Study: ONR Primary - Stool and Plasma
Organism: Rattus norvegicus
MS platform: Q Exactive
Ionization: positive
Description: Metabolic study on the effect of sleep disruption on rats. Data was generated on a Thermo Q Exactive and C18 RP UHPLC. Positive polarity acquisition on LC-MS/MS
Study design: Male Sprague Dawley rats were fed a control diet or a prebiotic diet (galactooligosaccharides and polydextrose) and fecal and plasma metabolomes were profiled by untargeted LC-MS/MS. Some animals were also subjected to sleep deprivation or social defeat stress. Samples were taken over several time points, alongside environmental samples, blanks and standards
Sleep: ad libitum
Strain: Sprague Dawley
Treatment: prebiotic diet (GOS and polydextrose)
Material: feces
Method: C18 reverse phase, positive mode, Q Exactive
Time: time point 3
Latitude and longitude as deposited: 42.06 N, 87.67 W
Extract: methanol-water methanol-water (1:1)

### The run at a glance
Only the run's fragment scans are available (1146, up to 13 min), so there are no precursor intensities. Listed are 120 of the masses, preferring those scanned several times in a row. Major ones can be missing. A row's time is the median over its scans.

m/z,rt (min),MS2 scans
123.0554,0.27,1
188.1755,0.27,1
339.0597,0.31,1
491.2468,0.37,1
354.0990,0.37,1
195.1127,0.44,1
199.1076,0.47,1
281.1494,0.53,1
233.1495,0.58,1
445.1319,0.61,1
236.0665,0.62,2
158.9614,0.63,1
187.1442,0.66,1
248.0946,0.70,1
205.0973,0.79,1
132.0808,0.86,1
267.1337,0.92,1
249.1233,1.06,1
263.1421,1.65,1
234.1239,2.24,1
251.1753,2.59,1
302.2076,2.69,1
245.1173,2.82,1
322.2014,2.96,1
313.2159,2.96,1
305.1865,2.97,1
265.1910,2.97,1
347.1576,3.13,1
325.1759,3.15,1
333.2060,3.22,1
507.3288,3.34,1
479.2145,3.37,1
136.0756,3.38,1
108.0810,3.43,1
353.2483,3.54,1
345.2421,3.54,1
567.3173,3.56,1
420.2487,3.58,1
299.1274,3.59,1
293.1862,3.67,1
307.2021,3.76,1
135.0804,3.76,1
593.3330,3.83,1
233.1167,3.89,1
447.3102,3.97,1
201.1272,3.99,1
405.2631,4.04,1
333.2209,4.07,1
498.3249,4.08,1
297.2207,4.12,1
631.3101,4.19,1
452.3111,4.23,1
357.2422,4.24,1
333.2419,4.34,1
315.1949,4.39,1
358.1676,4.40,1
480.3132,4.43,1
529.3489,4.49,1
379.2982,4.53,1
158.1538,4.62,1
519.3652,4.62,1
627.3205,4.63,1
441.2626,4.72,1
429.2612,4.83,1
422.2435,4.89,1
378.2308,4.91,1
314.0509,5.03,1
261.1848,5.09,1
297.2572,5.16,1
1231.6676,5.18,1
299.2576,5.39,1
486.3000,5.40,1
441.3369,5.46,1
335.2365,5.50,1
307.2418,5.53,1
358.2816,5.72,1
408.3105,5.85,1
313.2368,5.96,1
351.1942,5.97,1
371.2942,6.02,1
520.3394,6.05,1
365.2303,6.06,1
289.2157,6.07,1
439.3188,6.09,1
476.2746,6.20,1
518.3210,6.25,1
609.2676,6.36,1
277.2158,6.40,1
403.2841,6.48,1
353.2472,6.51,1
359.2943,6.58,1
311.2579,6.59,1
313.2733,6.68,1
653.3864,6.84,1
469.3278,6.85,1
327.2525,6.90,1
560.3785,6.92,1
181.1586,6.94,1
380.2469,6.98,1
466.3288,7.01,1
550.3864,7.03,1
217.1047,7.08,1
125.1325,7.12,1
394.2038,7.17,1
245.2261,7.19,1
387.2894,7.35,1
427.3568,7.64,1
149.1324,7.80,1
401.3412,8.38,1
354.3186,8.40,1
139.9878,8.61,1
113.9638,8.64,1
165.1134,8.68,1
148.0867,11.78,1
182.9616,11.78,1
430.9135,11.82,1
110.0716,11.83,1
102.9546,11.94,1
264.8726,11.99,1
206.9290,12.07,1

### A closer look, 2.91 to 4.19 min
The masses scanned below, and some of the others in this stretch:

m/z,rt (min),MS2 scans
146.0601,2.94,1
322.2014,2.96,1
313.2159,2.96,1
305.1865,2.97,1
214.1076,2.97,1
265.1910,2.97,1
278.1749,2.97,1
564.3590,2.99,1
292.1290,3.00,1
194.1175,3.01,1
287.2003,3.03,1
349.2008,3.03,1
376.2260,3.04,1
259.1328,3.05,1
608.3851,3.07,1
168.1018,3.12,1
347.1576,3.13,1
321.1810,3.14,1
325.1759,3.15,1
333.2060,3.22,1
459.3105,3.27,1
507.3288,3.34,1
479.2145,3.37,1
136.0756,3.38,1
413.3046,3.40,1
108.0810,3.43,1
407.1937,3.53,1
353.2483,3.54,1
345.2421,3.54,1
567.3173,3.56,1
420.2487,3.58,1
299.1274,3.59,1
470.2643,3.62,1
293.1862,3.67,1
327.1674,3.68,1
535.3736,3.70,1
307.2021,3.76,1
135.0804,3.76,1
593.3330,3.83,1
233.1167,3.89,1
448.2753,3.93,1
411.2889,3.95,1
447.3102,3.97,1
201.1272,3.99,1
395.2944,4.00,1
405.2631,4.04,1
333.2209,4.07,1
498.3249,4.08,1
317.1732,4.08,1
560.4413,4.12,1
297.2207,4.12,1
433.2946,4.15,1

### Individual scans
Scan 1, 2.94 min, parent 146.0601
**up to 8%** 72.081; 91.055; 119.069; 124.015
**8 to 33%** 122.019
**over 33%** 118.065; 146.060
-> Composition C9H8NO+; not identified further. (p = 1.00).
Peak assignments: 91.055: C7H7+ (C2HNO lost); 118.065: C8H8N+ (CO lost); 146.060: C9H8NO+ (precursor)

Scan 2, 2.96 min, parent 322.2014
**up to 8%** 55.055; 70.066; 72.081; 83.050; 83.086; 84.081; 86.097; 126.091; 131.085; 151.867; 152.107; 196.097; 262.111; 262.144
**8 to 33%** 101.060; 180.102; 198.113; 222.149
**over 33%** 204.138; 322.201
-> Composition C18H28NO4+; not identified further. (p = 0.97).
Peak assignments: 55.055: C4H7+; 70.066: C4H8N+; 72.081: C4H10N+; 83.050: C5H7O+; 83.086: C6H11+; 84.081: C5H10N+; 86.097: C5H12N+; 101.060: C5H9O2+; 126.091: C7H12NO+; 131.085: C10H11+; 152.107: C9H14NO+; 180.102: C10H14NO2+; 196.097: C10H14NO3+; 198.113: C10H16NO3+; 204.138: C13H18NO+; 222.149: C13H20NO2+; 262.144: C15H20NO3+ (C3H8O lost); 322.201: C18H28NO4+ (precursor)

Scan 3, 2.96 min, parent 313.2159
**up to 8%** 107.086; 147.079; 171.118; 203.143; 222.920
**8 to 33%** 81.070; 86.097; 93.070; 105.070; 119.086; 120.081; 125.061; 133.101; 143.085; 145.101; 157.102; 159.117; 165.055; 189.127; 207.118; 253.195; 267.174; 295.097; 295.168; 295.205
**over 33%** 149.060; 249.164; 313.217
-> Composition C21H29O2+; not identified further. (p = 0.99). Class: Steroids and steroid derivatives.
Peak assignments: 81.070: C6H9+; 93.070: C7H9+; 105.070: C8H9+; 107.086: C8H11+; 119.086: C9H11+; 125.061: C7H9O2+; 133.101: C10H13+; 143.085: C11H11+; 145.101: C11H13+; 149.060: C9H9O2+; 157.102: C12H13+; 159.117: C12H15+; 171.118: C13H15+; 189.127: C13H17O+; 203.143: C14H19O+; 249.164: C19H21+; 253.195: C19H25+ (C2H4O2 lost); 267.174: C19H23O+ (C2H6O lost); 313.217: C21H29O2+ (precursor)

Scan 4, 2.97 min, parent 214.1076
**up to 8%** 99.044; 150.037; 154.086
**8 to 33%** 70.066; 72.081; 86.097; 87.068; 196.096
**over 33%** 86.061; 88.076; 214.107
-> Composition C10H16NO4+; not identified further. (p = 0.93).
Peak assignments: 70.066: C4H8N+; 72.081: C4H10N+; 86.061: C4H8NO+; 86.097: C5H12N+; 88.076: C4H10NO+; 99.044: C5H7O2+; 154.086: C8H12NO2+ (C2H4O2 lost); 196.096: C10H14NO3+ (H2O lost); 214.107: C10H16NO4+ (precursor)

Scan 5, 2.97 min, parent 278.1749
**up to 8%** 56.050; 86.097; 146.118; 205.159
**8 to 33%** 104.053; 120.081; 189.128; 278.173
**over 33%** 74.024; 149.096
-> Composition C16H24NO3+; not identified further. (p = 0.99).
Peak assignments: 56.050: C3H6N+; 74.024: C2H4NO2+; 86.097: C5H12N+; 120.081: C8H10N+; 146.118: C7H16NO2+; 149.096: C10H13O+; 189.128: C13H17O+ (C3H7NO2 lost); 205.159: C14H21O+ (C2H3NO2 lost); 278.173: C16H24NO3+ (precursor)

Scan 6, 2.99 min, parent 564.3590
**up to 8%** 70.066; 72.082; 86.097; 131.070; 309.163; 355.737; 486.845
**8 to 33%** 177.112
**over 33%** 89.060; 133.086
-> [M+NH4]+ of C24H50O13: dodecaethylene glycol, OCCOCCOCCOCCOCCOCCOCCOCCOCCOCCOCCOCCO. (p = 0.95).
Structure candidates for C24H50O13 [M+NH4]+, most likely first: dodecaethylene glycol, OCCOCCOCCOCCOCCOCCOCCOCCOCCOCCOCCOCCO (95%); none of these (5%)
Peak assignments: 89.060: C4H9O2+ from *CCOCCO; 131.070: C6H11O3+; 133.086: C6H13O3+ from *CCOCCOCCO; 177.112: C8H17O4+ from *CCOCCOCCOCCO

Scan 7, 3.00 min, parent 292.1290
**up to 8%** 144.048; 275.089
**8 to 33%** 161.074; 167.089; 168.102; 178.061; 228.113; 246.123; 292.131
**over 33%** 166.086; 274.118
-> C14H18N3O4+; most likely C14H17N3O4 as [M+H]+. No structure assigned. (p = 0.88).
Peak assignments: 166.086: C9H12NO2+; 168.102: C9H14NO2+; 178.061: C8H8N3O2+; 228.113: C13H14N3O+ (CH2O2 + H2O lost); 246.123: C13H16N3O2+ (CH2O2 lost); 274.118: C14H16N3O3+ (H2O lost); 292.131: C14H18N3O4+ (precursor)

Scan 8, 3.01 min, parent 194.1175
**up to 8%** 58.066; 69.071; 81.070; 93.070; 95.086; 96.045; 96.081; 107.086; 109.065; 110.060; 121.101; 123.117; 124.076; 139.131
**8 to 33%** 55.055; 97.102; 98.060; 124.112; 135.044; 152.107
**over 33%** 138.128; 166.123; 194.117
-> Composition C11H16NO2+; not identified further. (p = 0.92).
Peak assignments: 55.055: C4H7+; 58.066: C3H8N+; 69.071: C5H9+; 81.070: C6H9+; 93.070: C7H9+; 95.086: C7H11+ (C4H5NO2 lost); 96.045: C5H6NO+ (C6H10O lost); 96.081: C6H10N+ (C5H6O2 lost); 97.102: C7H13+ (C4H3NO2 lost); 98.060: C5H8NO+ (C6H8O lost); 107.086: C8H11+ (C3H5NO2 lost); 109.065: C7H9O+ (C4H7NO lost); 110.060: C6H8NO+ (C5H8O lost); 121.101: C9H13+ (C2H3NO2 lost); 123.117: C9H15+ (C2HNO2 lost); 124.076: C7H10NO+ (C4H6O lost); 124.112: C8H14N+ (C3H2O2 lost); 135.044: C8H7O2+ (C3H9N lost); 138.128: C9H16N+ (C2O2 lost); 152.107: C9H14NO+ (C2H2O lost); 166.123: C10H16NO+ (CO lost); 194.117: C11H16NO2+ (precursor)

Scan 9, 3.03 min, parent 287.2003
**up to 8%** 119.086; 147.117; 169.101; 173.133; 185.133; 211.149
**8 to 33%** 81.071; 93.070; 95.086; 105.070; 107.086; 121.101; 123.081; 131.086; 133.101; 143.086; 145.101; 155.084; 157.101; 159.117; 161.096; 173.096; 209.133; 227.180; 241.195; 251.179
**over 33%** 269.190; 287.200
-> Composition C19H27O2+; not identified further. (p = 1.00).
Structure candidates for C19H26O2 [M+H]+, most likely first: CC12CCC3C(CC=C4CCCCC43C)C1CC(=O)C2=O (6%); CC12CCC3C(CC=C4CCCC(=O)C43C)C1CCC2=O (4%); none of these (90%)
Peak assignments: 81.071: C6H9+; 93.070: C7H9+; 95.086: C7H11+; 105.070: C8H9+; 107.086: C8H11+; 119.086: C9H11+; 121.101: C9H13+; 123.081: C8H11O+; 131.086: C10H11+; 133.101: C10H13+; 143.086: C11H11+; 145.101: C11H13+; 147.117: C11H15+; 157.101: C12H13+; 159.117: C12H15+; 161.096: C11H13O+; 169.101: C13H13+; 173.096: C12H13O+; 173.133: C13H17+; 185.133: C14H17+; 209.133: C16H17+; 211.149: C16H19+ (C3H8O2 lost); 227.180: C17H23+ (C2H4O2 lost); 241.195: C18H25+ (CH2O2 lost); 251.179: C19H23+ (2 H2O lost); 269.190: C19H25O+ (H2O lost); 287.200: C19H27O2+ (precursor)

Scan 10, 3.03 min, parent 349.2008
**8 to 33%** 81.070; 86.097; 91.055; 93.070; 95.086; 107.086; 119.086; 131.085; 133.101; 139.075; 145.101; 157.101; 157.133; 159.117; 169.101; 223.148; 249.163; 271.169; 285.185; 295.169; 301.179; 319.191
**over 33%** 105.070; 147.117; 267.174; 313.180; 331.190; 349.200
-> The ion is best explained as C20H29O5+.
Peak assignments: 81.070: C6H9+; 91.055: C7H7+; 93.070: C7H9+; 95.086: C7H11+; 105.070: C8H9+; 107.086: C8H11+; 119.086: C9H11+; 131.085: C10H11+; 133.101: C10H13+; 139.075: C8H11O2+; 145.101: C11H13+; 147.117: C11H15+; 157.101: C12H13+; 159.117: C12H15+; 169.101: C13H13+; 223.148: C17H19+; 267.174: C19H23O+; 271.169: C18H23O2+ (C2H6O3 lost); 285.185: C19H25O2+ (CH2O2 + H2O lost); 295.169: C20H23O2+ (3 H2O lost); 313.180: C20H25O3+ (2 H2O lost); 319.191: C19H27O4+ (CH2O lost); 331.190: C20H27O4+ (H2O lost); 349.200: C20H29O5+ (precursor)

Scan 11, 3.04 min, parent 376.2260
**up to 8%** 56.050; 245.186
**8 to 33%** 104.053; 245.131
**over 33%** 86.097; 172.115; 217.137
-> C17H34N3O4S+; most likely C17H33N3O4S as [M+H]+. No structure assigned. (p = 0.99).
Peak assignments: 56.050: C3H6N+; 86.097: C5H12N+; 104.053: C4H10NS+; 172.115: C9H18NS+; 217.137: C10H21N2OS+; 245.131: C11H21N2O2S+; 245.186: C12H25N2O3+

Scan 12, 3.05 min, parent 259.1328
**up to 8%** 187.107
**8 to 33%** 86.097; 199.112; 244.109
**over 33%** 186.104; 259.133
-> The ion is best explained as C16H19O3+.
Peak assignments: 186.104: C13H14O+•; 199.112: C14H15O+ (C2H4O2 lost); 244.109: C15H16O3+•; 259.133: C16H19O3+ (precursor)

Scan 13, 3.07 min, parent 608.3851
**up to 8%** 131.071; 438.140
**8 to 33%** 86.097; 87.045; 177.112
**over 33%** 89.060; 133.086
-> [M+NH4]+ of C26H54O14: HO-PEG13-OH, OCCOCCOCCOCCOCCOCCOCCOCCOCCOCCOCCOCCOCCO. (p = 0.97).
Structure candidates for C26H54O14 [M+NH4]+, most likely first: HO-PEG13-OH, OCCOCCOCCOCCOCCOCCOCCOCCOCCOCCOCCOCCOCCO (97%); none of these (3%)
Peak assignments: 87.045: C4H7O2+; 89.060: C4H9O2+ from *CCOCCO; 131.071: C6H11O3+; 133.086: C6H13O3+ from *CCOCCOCCO; 177.112: C8H17O4+ from *CCOCCOCCOCCO

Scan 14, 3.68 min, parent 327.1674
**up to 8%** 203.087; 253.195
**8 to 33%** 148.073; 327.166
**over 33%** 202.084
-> Composition C17H24N2NaO3+; not identified further. This ion alone may not settle the call. (p = 0.96).
Peak assignments: 148.073: C7H11NNaO+; 202.084: C10H13NNaO2+; 327.166: C17H24N2NaO3+ (precursor)

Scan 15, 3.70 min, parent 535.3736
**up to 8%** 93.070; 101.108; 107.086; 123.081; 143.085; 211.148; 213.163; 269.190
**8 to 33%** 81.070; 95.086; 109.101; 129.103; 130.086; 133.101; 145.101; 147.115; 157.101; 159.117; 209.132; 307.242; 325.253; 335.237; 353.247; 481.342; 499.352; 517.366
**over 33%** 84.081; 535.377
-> C30H51N2O6+; most likely C30H50N2O6 as [M+H]+. No structure assigned. (p = 0.93). Class: Steroids and steroid derivatives.
Structure candidates for C30H50N2O6 [M+H]+, most likely first: CC(C=CC(=O)NC(CCCCN)C(=O)O)C1CCC2C3C(O)C(O)C4CC(O)CCC4(C)C3CCC12C (in silico) (10%); CC(=CCC(=O)NC(CCCCN)C(=O)O)C1CCC2C3C(O)CC4CC(O)CCC4(C)C3CC(O)C12C (in silico) (3%); none of these (87%)
Peak assignments: 81.070: C6H9+; 84.081: C5H10N+; 93.070: C7H9+; 95.086: C7H11+; 101.108: C5H13N2+; 107.086: C8H11+; 109.101: C8H13+; 123.081: C8H11O+; 129.103: C6H13N2O+; 130.086: C6H12NO2+; 133.101: C10H13+; 143.085: C11H11+; 145.101: C11H13+; 157.101: C12H13+; 159.117: C12H15+; 209.132: C16H17+; 211.148: C16H19+; 269.190: C19H25O+; 325.253: C23H33O+; 481.342: C30H45N2O3+ (3 H2O lost); 499.352: C30H47N2O4+ (2 H2O lost); 535.377: C30H51N2O6+ (precursor)

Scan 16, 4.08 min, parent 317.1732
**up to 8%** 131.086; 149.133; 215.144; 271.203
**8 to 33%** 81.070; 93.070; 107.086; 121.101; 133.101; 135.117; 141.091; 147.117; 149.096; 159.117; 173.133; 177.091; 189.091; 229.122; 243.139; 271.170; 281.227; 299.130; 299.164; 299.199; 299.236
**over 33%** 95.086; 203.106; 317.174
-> C19H25O4+; most likely C19H24O4 as [M+H]+. No structure assigned. (p = 0.71).
Peak assignments: 81.070: C6H9+; 93.070: C7H9+; 95.086: C7H11+; 107.086: C8H11+; 121.101: C9H13+; 131.086: C10H11+; 133.101: C10H13+; 135.117: C10H15+; 141.091: C8H13O2+; 147.117: C11H15+; 149.096: C10H13O+; 149.133: C11H17+; 159.117: C12H15+; 173.133: C13H17+; 177.091: C11H13O2+; 189.091: C12H13O2+; 203.106: C13H15O2+; 215.144: C15H19O+; 229.122: C15H17O2+ (C4H8O2 lost); 243.139: C16H19O2+ (C3H6O2 lost); 271.170: C18H23O2+ (CH2O2 lost); 299.164: C19H23O3+ (H2O lost); 317.174: C19H25O4+ (precursor)

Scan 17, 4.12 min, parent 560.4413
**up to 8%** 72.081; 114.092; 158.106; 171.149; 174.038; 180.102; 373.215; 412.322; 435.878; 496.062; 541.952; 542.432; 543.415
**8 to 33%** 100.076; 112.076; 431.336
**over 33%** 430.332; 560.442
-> C33H58N3O4+; most likely C33H57N3O4 as [M+H]+. No structure assigned. (p = 0.74).
Structure candidates for C33H57N3O4 [M+H]+, most likely first: CC(=O)NCCCCNCCCNC(=O)CC=C(C)C1CCC2C3C(O)CC4CC(O)CCC4(C)C3CCC12C (in silico) (17%); none of these (83%)
Peak assignments: 72.081: C4H10N+; 100.076: C5H10NO+; 112.076: C6H10NO+; 114.092: C6H12NO+; 171.149: C9H19N2O+; 180.102: C10H14NO2+; 412.322: C27H42NO2+; 430.332: C27H44NO3+; 542.432: C33H56N3O3+ (H2O lost); 543.415: C33H55N2O4+ (NH3 lost); 560.442: C33H58N3O4+ (precursor)

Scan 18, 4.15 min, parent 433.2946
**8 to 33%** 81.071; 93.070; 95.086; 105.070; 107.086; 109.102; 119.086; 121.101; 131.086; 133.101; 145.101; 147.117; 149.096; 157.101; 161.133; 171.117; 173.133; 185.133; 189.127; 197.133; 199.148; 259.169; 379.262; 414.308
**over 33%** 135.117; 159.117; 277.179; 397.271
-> Composition C26H41O5+; not identified further. (p = 0.99).
Structure candidates for C26H40O5 [M+H]+, most likely first: CCC1C(=O)C2C3CCC(C(C)CCC(=O)O)C3(C)CC(=O)C2C2(C)CCC(O)CC12 (11%); none of these (89%)
Peak assignments: 81.071: C6H9+; 93.070: C7H9+; 95.086: C7H11+; 105.070: C8H9+; 107.086: C8H11+; 109.102: C8H13+; 119.086: C9H11+; 121.101: C9H13+; 131.086: C10H11+; 133.101: C10H13+; 135.117: C10H15+; 145.101: C11H13+; 147.117: C11H15+; 149.096: C10H13O+; 157.101: C12H13+; 159.117: C12H15+; 161.133: C12H17+; 171.117: C13H15+; 173.133: C13H17+; 185.133: C14H17+; 189.127: C13H17O+; 197.133: C15H17+; 199.148: C15H19+; 259.169: C17H23O2+; 277.179: C17H25O3+

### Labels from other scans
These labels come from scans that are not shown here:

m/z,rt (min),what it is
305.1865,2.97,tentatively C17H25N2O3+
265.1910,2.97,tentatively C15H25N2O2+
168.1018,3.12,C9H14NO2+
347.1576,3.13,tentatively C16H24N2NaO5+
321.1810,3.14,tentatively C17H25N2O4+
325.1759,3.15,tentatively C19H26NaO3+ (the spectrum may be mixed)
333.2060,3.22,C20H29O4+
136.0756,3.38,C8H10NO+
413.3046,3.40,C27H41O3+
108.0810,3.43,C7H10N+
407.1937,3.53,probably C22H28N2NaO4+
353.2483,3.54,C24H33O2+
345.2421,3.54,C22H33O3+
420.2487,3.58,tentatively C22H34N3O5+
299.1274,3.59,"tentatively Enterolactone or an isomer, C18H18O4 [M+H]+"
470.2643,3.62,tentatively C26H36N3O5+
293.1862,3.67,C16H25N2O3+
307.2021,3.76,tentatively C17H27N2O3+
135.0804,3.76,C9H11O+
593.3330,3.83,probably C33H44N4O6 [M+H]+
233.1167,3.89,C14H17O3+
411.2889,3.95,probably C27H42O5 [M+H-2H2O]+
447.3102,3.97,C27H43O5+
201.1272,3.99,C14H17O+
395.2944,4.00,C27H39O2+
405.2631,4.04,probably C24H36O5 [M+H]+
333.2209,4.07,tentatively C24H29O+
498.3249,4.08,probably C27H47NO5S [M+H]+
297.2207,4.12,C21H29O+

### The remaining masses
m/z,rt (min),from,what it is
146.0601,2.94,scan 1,C9H8NO+
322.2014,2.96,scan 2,C18H28NO4+
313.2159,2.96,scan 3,C21H29O2+
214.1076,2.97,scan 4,C10H16NO4+
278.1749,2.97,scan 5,C16H24NO3+
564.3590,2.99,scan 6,"dodecaethylene glycol, C24H50O13 [M+NH4]+, usually a lab contaminant"
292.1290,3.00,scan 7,probably C14H17N3O4 [M+H]+
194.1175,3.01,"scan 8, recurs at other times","C11H16NO2+ (perhaps background, or a peak's tail)"
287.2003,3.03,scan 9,C19H27O2+
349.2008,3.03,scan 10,C20H29O5+
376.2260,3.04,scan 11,probably C17H33N3O4S [M+H]+
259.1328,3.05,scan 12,C16H19O3+
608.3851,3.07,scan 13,"HO-PEG13-OH, C26H54O14 [M+NH4]+, usually a lab contaminant"
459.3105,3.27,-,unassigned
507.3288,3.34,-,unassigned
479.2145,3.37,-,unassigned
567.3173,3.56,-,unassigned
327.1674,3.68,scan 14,probably C17H24N2NaO3+
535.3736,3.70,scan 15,probably C30H50N2O6 [M+H]+
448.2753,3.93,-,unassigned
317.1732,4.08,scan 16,probably C19H24O4 [M+H]+
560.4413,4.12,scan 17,probably C33H57N3O4 [M+H]+
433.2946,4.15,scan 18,C26H41O5+